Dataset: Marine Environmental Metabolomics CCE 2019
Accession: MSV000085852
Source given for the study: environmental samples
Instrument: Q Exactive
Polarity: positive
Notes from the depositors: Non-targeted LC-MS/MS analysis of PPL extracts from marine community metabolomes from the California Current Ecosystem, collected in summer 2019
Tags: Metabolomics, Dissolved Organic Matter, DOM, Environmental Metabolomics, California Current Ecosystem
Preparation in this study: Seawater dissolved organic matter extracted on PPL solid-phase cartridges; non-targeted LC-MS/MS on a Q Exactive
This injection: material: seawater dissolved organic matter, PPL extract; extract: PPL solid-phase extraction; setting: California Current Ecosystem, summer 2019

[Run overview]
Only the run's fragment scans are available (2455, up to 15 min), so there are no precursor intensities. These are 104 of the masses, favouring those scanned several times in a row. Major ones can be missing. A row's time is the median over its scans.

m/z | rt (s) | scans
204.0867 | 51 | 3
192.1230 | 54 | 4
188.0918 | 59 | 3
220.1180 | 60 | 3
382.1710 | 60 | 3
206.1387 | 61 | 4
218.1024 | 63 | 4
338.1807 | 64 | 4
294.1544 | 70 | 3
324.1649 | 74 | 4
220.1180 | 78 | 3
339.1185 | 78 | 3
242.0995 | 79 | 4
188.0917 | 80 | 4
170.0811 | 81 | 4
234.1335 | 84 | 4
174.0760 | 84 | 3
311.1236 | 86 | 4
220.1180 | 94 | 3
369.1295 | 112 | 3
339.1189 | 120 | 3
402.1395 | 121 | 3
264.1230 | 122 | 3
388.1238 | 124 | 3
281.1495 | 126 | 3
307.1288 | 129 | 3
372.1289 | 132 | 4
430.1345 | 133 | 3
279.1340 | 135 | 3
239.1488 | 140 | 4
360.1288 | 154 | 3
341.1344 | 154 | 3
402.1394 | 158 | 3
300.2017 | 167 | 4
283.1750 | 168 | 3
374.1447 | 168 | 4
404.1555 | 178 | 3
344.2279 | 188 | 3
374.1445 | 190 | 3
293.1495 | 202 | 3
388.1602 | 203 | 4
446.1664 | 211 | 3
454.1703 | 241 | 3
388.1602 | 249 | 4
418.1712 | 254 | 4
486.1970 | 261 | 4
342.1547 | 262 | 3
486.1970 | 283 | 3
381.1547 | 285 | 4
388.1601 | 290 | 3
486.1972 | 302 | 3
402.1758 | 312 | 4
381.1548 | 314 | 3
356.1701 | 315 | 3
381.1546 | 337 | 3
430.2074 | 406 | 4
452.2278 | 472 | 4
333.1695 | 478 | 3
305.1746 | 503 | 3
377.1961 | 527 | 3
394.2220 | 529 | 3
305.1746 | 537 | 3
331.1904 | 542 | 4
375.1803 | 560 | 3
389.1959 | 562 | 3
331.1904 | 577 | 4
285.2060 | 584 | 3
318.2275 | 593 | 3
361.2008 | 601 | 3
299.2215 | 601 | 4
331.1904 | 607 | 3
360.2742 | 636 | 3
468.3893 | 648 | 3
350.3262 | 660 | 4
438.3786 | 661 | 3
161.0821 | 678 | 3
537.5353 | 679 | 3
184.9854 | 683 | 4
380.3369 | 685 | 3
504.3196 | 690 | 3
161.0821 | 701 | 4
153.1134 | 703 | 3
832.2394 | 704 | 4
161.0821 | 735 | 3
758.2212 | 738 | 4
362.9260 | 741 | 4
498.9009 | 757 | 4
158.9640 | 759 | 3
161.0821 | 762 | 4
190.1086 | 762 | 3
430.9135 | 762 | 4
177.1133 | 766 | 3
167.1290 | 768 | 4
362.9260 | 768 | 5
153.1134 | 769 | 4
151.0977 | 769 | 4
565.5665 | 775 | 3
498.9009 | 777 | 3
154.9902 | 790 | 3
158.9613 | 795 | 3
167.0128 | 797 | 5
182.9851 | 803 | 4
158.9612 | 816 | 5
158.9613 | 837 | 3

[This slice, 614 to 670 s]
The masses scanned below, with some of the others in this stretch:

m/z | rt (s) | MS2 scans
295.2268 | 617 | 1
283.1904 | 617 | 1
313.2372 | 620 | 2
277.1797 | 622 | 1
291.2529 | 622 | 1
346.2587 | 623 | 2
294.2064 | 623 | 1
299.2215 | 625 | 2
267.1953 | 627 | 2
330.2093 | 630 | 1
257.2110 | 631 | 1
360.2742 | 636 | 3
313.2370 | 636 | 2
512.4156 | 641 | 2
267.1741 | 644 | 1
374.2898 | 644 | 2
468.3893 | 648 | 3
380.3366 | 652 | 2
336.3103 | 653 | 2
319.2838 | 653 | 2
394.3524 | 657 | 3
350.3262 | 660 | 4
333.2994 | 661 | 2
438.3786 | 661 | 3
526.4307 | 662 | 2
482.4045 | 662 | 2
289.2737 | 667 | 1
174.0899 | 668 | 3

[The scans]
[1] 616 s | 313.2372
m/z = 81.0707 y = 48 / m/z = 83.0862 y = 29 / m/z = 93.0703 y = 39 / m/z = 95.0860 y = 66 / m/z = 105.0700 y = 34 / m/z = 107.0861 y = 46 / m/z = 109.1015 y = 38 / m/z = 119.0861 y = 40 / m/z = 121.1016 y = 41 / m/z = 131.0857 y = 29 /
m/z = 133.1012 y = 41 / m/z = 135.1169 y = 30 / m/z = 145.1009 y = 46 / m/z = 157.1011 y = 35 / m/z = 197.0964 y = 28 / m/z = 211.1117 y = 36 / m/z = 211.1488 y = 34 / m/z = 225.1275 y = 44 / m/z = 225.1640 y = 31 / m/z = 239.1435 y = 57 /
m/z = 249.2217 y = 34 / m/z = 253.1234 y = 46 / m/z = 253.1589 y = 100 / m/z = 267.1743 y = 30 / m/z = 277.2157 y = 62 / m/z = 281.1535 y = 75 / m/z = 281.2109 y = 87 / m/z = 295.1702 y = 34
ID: Likely formula C18H32O4 ([M+H]+, ion C18H33O4+). A better scan would help confirm this.
Peak formulas, by exact mass: 81.0707 C6H9+ | 83.0862 C6H11+ | 93.0703 C7H9+ | 95.0860 C7H11+ | 105.0700 C8H9+ | 107.0861 C8H11+ | 109.1015 C8H13+ | 119.0861 C9H11+ | 121.1016 C9H13+ | 131.0857 C10H11+ | 133.1012 C10H13+ | 135.1169 C10H15+ | 145.1009 C11H13+ | 157.1011 C12H13+ | 211.1488 C16H19+ | 225.1640 C17H21+ | 249.2217 C17H29O+ (loss of CH2O2 + H2O)

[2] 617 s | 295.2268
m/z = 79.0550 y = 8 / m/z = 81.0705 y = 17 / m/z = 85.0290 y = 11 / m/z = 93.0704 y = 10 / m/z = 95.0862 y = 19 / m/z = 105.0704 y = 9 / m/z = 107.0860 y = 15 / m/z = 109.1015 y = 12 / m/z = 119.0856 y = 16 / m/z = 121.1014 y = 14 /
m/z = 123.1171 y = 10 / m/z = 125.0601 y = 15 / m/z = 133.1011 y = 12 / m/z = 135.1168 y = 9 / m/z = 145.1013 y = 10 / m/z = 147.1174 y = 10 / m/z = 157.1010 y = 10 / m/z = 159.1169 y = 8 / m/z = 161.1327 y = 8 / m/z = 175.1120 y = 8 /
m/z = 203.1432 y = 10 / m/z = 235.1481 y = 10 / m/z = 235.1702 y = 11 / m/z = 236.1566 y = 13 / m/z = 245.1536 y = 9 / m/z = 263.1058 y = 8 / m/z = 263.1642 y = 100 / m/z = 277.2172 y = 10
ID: Appears at about the same time as scan 1, and together they fit one molecule, C18H32O4, as [M+H]+ there and [M+H-H2O]+ here. So this ion is probably C18H31O3+.
Peak formulas, by exact mass: 79.0550 C6H7+ | 81.0705 C6H9+ | 85.0290 C4H5O2+ | 93.0704 C7H9+ | 95.0862 C7H11+ | 105.0704 C8H9+ | 107.0860 C8H11+ | 109.1015 C8H13+ | 119.0856 C9H11+ | 121.1014 C9H13+ | 123.1171 C9H15+ | 125.0601 C7H9O2+ | 133.1011 C10H13+ | 135.1168 C10H15+ | 145.1013 C11H13+ | 147.1174 C11H15+ | 157.1010 C12H13+ | 159.1169 C12H15+ | 161.1327 C12H17+ | 235.1702 C15H23O2+ (loss of C3H8O) | 277.2172 C18H29O2+ (loss of H2O)

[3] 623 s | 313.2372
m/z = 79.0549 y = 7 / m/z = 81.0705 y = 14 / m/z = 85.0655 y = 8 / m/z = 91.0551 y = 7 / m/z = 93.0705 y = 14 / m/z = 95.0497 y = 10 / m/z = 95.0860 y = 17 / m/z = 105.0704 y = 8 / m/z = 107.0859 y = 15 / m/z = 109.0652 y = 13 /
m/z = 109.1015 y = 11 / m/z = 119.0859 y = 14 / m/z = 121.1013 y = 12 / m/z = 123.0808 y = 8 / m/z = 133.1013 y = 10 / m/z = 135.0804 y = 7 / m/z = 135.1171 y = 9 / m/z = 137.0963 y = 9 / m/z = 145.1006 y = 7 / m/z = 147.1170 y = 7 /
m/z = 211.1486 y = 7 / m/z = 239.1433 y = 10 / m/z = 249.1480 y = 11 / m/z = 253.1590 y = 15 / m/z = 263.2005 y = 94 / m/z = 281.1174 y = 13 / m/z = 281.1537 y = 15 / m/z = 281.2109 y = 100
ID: Composition C18H33O4+; not identified further.
Peak formulas, by exact mass: 79.0549 C6H7+ | 81.0705 C6H9+ | 85.0655 C5H9O+ | 91.0551 C7H7+ | 93.0705 C7H9+ | 95.0497 C6H7O+ | 95.0860 C7H11+ | 105.0704 C8H9+ | 107.0859 C8H11+ | 109.0652 C7H9O+ | 109.1015 C8H13+ | 119.0859 C9H11+ | 121.1013 C9H13+ | 123.0808 C8H11O+ | 133.1013 C10H13+ | 135.0804 C9H11O+ | 135.1171 C10H15+ | 137.0963 C9H13O+ | 147.1170 C11H15+ | 211.1486 C16H19+ | 263.2005 C17H27O2+

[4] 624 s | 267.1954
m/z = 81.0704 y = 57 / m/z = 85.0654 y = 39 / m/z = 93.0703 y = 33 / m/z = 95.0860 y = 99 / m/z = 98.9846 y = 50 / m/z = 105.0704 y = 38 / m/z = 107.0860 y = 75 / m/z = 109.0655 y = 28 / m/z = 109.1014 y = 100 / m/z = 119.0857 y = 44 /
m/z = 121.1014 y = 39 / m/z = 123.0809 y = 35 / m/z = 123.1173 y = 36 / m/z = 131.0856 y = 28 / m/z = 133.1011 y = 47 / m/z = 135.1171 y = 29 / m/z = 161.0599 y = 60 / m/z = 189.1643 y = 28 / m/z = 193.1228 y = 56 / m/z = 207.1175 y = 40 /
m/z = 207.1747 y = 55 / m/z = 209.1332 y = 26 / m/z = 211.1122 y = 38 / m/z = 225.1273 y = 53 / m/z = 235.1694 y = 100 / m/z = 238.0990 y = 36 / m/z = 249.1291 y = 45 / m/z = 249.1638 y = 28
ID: Likely formula C16H26O3 ([M+H]+, ion C16H27O3+). A better scan would help confirm this.
Candidates for C16H26O3 [M+H]+, with the chance of each: COC(=O)C=C(C)CCC=C(C)CCC1OC1(C)C: 0.14 | COC(=O)C=C(C)CC(O)C=C(C)CCC=C(C)C: 0.08 | C=C1CCC2C(C)(C)C(O)CCC2(C)C1C(=O)OC: 0.03 | not listed: 0.75
Peak formulas, by exact mass: 81.0704 C6H9+ | 85.0654 C5H9O+ | 93.0703 C7H9+ | 95.0860 C7H11+ | 105.0704 C8H9+ | 107.0860 C8H11+ | 109.0655 C7H9O+ | 109.1014 C8H13+ | 119.0857 C9H11+ | 121.1014 C9H13+ | 123.0809 C8H11O+ | 123.1173 C9H15+ | 131.0856 C10H11+ | 133.1011 C10H13+ | 135.1171 C10H15+ | 189.1643 C14H21+ (loss of C2H6O3) | 193.1228 C12H17O2+ (loss of C4H10O) | 207.1747 C14H23O+ (loss of C2H4O2) | 235.1694 C15H23O2+ (loss of CH4O)

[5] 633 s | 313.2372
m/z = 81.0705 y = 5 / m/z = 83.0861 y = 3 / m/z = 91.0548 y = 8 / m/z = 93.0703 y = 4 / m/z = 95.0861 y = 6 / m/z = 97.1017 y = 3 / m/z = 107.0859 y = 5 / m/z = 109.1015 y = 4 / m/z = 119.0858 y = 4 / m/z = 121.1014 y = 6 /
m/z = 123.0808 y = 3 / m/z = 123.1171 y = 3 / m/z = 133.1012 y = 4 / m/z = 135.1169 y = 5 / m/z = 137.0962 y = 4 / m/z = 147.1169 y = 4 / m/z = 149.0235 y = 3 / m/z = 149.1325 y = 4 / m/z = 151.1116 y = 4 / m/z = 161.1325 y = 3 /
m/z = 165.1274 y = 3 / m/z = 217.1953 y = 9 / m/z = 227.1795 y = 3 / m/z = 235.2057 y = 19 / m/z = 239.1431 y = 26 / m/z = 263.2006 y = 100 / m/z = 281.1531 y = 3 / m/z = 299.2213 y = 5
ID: A weak lead: FA 17:2;O2 methyl ester, C18H32O4, [M+H]+.
Peak formulas, by exact mass: 81.0705 C6H9+ | 91.0548 C7H7+ | 95.0861 C7H11+ | 107.0859 C8H11+ | 121.1014 C9H13+ | 135.1169 C10H15+ | 217.1953 C16H25+ | 235.2057 C16H27O+ (loss of C2H6O3) | 263.2006 C17H27O2+

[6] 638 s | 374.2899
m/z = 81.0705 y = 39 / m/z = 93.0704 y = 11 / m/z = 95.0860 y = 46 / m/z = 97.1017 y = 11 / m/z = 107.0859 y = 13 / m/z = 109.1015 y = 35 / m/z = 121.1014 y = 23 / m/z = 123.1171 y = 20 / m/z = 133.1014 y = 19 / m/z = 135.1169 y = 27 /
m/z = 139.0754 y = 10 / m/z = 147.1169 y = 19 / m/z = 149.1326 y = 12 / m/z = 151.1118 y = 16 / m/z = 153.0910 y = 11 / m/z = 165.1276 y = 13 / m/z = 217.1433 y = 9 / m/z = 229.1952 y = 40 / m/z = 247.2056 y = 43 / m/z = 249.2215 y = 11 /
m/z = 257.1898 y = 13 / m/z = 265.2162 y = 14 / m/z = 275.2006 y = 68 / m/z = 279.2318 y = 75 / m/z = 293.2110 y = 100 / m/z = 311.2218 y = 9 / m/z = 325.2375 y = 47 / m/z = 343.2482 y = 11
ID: Likely formula C20H36O5 ([M+NH4]+, ion C20H40NO5+).
Peak formulas, by exact mass: 81.0705 C6H9+ | 93.0704 C7H9+ | 95.0860 C7H11+ | 97.1017 C7H13+ | 107.0859 C8H11+ | 109.1015 C8H13+ | 121.1014 C9H13+ | 123.1171 C9H15+ | 133.1014 C10H13+ | 135.1169 C10H15+ | 139.0754 C8H11O2+ | 147.1169 C11H15+ | 149.1326 C11H17+ | 151.1118 C10H15O+ | 153.0910 C9H13O2+ | 165.1276 C11H17O+ | 217.1433 C11H21O4+ | 229.1952 C17H25+ | 247.2056 C17H27O+ | 249.2215 C17H29O+ | 265.2162 C17H29O2+ | 275.2006 C18H27O2+ | 279.2318 C18H31O2+ | 311.2218 C18H31O4+ | 325.2375 C19H33O4+ | 343.2482 C19H35O5+ (loss of CH5N)

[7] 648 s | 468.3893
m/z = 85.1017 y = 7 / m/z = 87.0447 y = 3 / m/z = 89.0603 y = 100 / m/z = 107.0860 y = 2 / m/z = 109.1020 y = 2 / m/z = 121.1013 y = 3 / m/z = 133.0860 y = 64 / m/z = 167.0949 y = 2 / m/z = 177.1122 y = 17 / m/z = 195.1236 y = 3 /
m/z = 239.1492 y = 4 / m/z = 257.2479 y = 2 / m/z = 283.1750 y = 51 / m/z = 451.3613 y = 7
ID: Likely formula C24H50O7 ([M+NH4]+, ion C24H54NO7+).
Candidates for C24H50O7 [M+NH4]+, with the chance of each: Hexaethylene glycol monododecyl ether, CCCCCCCCCCCCOCCOCCOCCOCCOCCOCCO: 0.38 | CCCCCCCCCCC(C)OCCOCCOCCOCCOCCOCCO (in silico): 0.05 | not listed: 0.57
Peak formulas, by exact mass: 85.1017 C6H13+

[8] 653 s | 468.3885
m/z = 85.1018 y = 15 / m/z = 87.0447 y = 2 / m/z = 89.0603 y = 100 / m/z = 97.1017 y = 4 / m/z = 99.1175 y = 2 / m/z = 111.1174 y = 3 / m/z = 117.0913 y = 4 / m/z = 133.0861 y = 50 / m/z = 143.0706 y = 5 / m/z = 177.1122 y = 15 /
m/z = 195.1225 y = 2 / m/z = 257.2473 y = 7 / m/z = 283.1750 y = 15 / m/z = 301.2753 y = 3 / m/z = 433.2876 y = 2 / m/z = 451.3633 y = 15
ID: Likely formula C24H50O7 ([M+NH4]+, ion C24H54NO7+). Likely class: Organooxygen compounds.
Candidates for C24H50O7 [M+NH4]+, with the chance of each: Hexaethylene glycol monododecyl ether, CCCCCCCCCCCCOCCOCCOCCOCCOCCOCCO: 0.38 | CCCCCCCCCCC(C)OCCOCCOCCOCCOCCOCCO (in silico): 0.05 | not listed: 0.57
Peak formulas, by exact mass: 85.1018 C6H13+ | 143.0706 C7H11O3+ | 451.3633 C24H51O7+ (loss of NH3)

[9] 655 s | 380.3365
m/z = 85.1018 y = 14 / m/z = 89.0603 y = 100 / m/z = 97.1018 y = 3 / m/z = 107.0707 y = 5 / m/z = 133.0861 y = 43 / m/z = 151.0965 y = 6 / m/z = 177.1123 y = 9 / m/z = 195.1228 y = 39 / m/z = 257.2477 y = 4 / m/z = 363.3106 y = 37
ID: [M+NH4]+ of C20H42O5; probably 3,6,9,12-Tetraoxatetracosan-1-ol, CCCCCCCCCCCCOCCOCCOCCOCCO or a near isomer. Likely class: Organooxygen compounds.
Peak formulas, by exact mass: 85.1018 C6H13+ | 107.0707 C4H11O3+ | 151.0965 C6H15O4+ | 195.1228 C8H19O5+ | 363.3106 C20H43O5+ (loss of NH3)

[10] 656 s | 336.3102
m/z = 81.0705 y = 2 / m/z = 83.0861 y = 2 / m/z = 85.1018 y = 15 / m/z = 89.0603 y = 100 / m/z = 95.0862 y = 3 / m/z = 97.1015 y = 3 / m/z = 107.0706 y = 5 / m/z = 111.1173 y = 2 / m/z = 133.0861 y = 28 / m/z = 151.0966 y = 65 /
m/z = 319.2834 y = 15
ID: [M+NH4]+ of C18H38O4; probably Triethylene Glycol Monododecyl Ether, CCCCCCCCCCCCOCCOCCOCCO or a near isomer.
Peak formulas, by exact mass: 85.1018 C6H13+ | 107.0706 C4H11O3+ | 151.0966 C6H15O4+

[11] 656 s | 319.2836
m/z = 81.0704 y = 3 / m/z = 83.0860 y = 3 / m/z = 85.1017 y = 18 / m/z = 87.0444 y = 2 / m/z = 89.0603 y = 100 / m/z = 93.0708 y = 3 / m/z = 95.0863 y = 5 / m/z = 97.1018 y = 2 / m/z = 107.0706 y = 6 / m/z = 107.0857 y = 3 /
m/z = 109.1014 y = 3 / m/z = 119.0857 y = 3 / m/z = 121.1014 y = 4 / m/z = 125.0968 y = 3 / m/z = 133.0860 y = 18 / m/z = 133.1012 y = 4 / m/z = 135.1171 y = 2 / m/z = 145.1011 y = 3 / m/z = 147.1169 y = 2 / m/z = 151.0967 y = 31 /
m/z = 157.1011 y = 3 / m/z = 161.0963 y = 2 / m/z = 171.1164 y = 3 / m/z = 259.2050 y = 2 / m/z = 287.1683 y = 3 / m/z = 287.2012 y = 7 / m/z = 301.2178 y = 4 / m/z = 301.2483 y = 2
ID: Elutes with scan 10, and together they fit one molecule, C18H38O4, as [M+NH4]+ there and [M+H]+ here. [M+H]+ of C18H38O4; probably Triethylene Glycol Monododecyl Ether, CCCCCCCCCCCCOCCOCCOCCO or a near isomer.
Peak formulas, by exact mass: 85.1017 C6H13+ | 95.0863 C7H11+ | 107.0706 C4H11O3+ | 121.1014 C9H13+ | 151.0967 C6H15O4+

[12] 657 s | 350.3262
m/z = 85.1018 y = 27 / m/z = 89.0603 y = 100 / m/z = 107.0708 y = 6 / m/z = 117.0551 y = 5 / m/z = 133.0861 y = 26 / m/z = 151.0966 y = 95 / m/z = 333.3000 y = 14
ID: [M+NH4]+ of C19H40O4; a weak lead is 2-[2-(2-tridecoxyethoxy)ethoxy]ethanol, CCCCCCCCCCCCCOCCOCCOCCO or something close to it.
Peak formulas, by exact mass: 85.1018 C6H13+ | 107.0708 C4H11O3+ | 117.0551 C5H9O3+ | 151.0966 C6H15O4+ | 333.3000 C19H41O4+ (loss of NH3)

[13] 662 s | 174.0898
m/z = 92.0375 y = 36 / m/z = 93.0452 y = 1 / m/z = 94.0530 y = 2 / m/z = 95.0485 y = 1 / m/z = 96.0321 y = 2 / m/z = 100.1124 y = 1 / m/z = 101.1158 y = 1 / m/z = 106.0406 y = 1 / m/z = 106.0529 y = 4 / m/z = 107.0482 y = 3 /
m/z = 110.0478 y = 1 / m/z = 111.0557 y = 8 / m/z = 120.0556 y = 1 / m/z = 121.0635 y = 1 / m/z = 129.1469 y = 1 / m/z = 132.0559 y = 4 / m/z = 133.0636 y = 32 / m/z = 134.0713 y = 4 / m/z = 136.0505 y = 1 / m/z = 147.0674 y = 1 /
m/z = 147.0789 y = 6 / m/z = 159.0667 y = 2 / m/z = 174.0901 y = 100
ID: Precursor loses HCN to 147.0789. Small ions: 134.0713 C7H8N3+, 132.0559 C7H6N3+.

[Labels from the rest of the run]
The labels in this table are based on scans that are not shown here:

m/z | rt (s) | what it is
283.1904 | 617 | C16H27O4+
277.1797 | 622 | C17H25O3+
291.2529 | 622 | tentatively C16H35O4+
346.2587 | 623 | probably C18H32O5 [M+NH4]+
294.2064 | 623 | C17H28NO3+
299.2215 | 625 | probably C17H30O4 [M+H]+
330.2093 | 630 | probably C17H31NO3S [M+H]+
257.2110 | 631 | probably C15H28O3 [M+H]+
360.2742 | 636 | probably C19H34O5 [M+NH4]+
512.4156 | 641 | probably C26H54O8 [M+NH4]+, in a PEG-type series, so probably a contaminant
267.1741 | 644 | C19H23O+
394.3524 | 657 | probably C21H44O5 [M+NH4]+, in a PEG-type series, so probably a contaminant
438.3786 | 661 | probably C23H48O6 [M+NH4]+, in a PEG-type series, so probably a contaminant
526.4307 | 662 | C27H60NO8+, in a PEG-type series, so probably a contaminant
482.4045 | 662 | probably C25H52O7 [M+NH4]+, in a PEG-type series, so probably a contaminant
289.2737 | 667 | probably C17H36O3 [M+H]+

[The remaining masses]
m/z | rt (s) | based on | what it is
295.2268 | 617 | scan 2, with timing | probably [M+H-H2O]+ of the molecule that gives 313.2372 (C18H32O4)
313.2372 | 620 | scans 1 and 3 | probably C18H32O4 [M+H]+
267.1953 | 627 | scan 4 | probably C16H26O3 [M+H]+
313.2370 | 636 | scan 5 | tentatively FA 17:2;O2 methyl ester, C18H32O4 [M+H]+
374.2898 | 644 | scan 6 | probably C20H36O5 [M+NH4]+
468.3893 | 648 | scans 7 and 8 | probably C24H50O7 [M+NH4]+, in a PEG-type series, so probably a contaminant
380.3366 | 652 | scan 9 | likely 3,6,9,12-Tetraoxatetracosan-1-ol or an isomer, C20H42O5 [M+NH4]+, usually a lab contaminant
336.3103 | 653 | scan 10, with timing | probably [M+NH4]+ of the molecule that gives 319.2838 (likely Triethylene Glycol Monododecyl Ether or an isomer), usually a lab contaminant
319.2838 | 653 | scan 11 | likely Triethylene Glycol Monododecyl Ether or an isomer, C18H38O4 [M+H]+, usually a lab contaminant
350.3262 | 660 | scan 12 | tentatively 2-[2-(2-tridecoxyethoxy)ethoxy]ethanol or an isomer, C19H40O4 [M+NH4]+, usually a lab contaminant
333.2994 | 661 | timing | probably [M+H]+ of the molecule that gives 350.3262 (tentatively 2-[2-(2-tridecoxyethoxy)ethoxy]ethanol or an isomer), usually a lab contaminant
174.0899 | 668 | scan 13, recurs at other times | unknown (perhaps background, or a peak's tail)

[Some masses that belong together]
- At 620 s, 2 masses probably come from one molecule, C18H32O4: 313.2372 [M+H]+ and 295.2268 [M+H-H2O]+.
- At 653 s, 2 masses probably come from one molecule, likely Triethylene Glycol Monododecyl Ether or an isomer (C18H38O4), usually a lab contaminant: 319.2838 [M+H]+ and 336.3103 [M+NH4]+.
- At 660 s, 2 masses probably come from one molecule, tentatively 2-[2-(2-tridecoxyethoxy)ethoxy]ethanol or an isomer (C19H40O4), usually a lab contaminant: 350.3262 [M+NH4]+ and 333.2994 [M+H]+.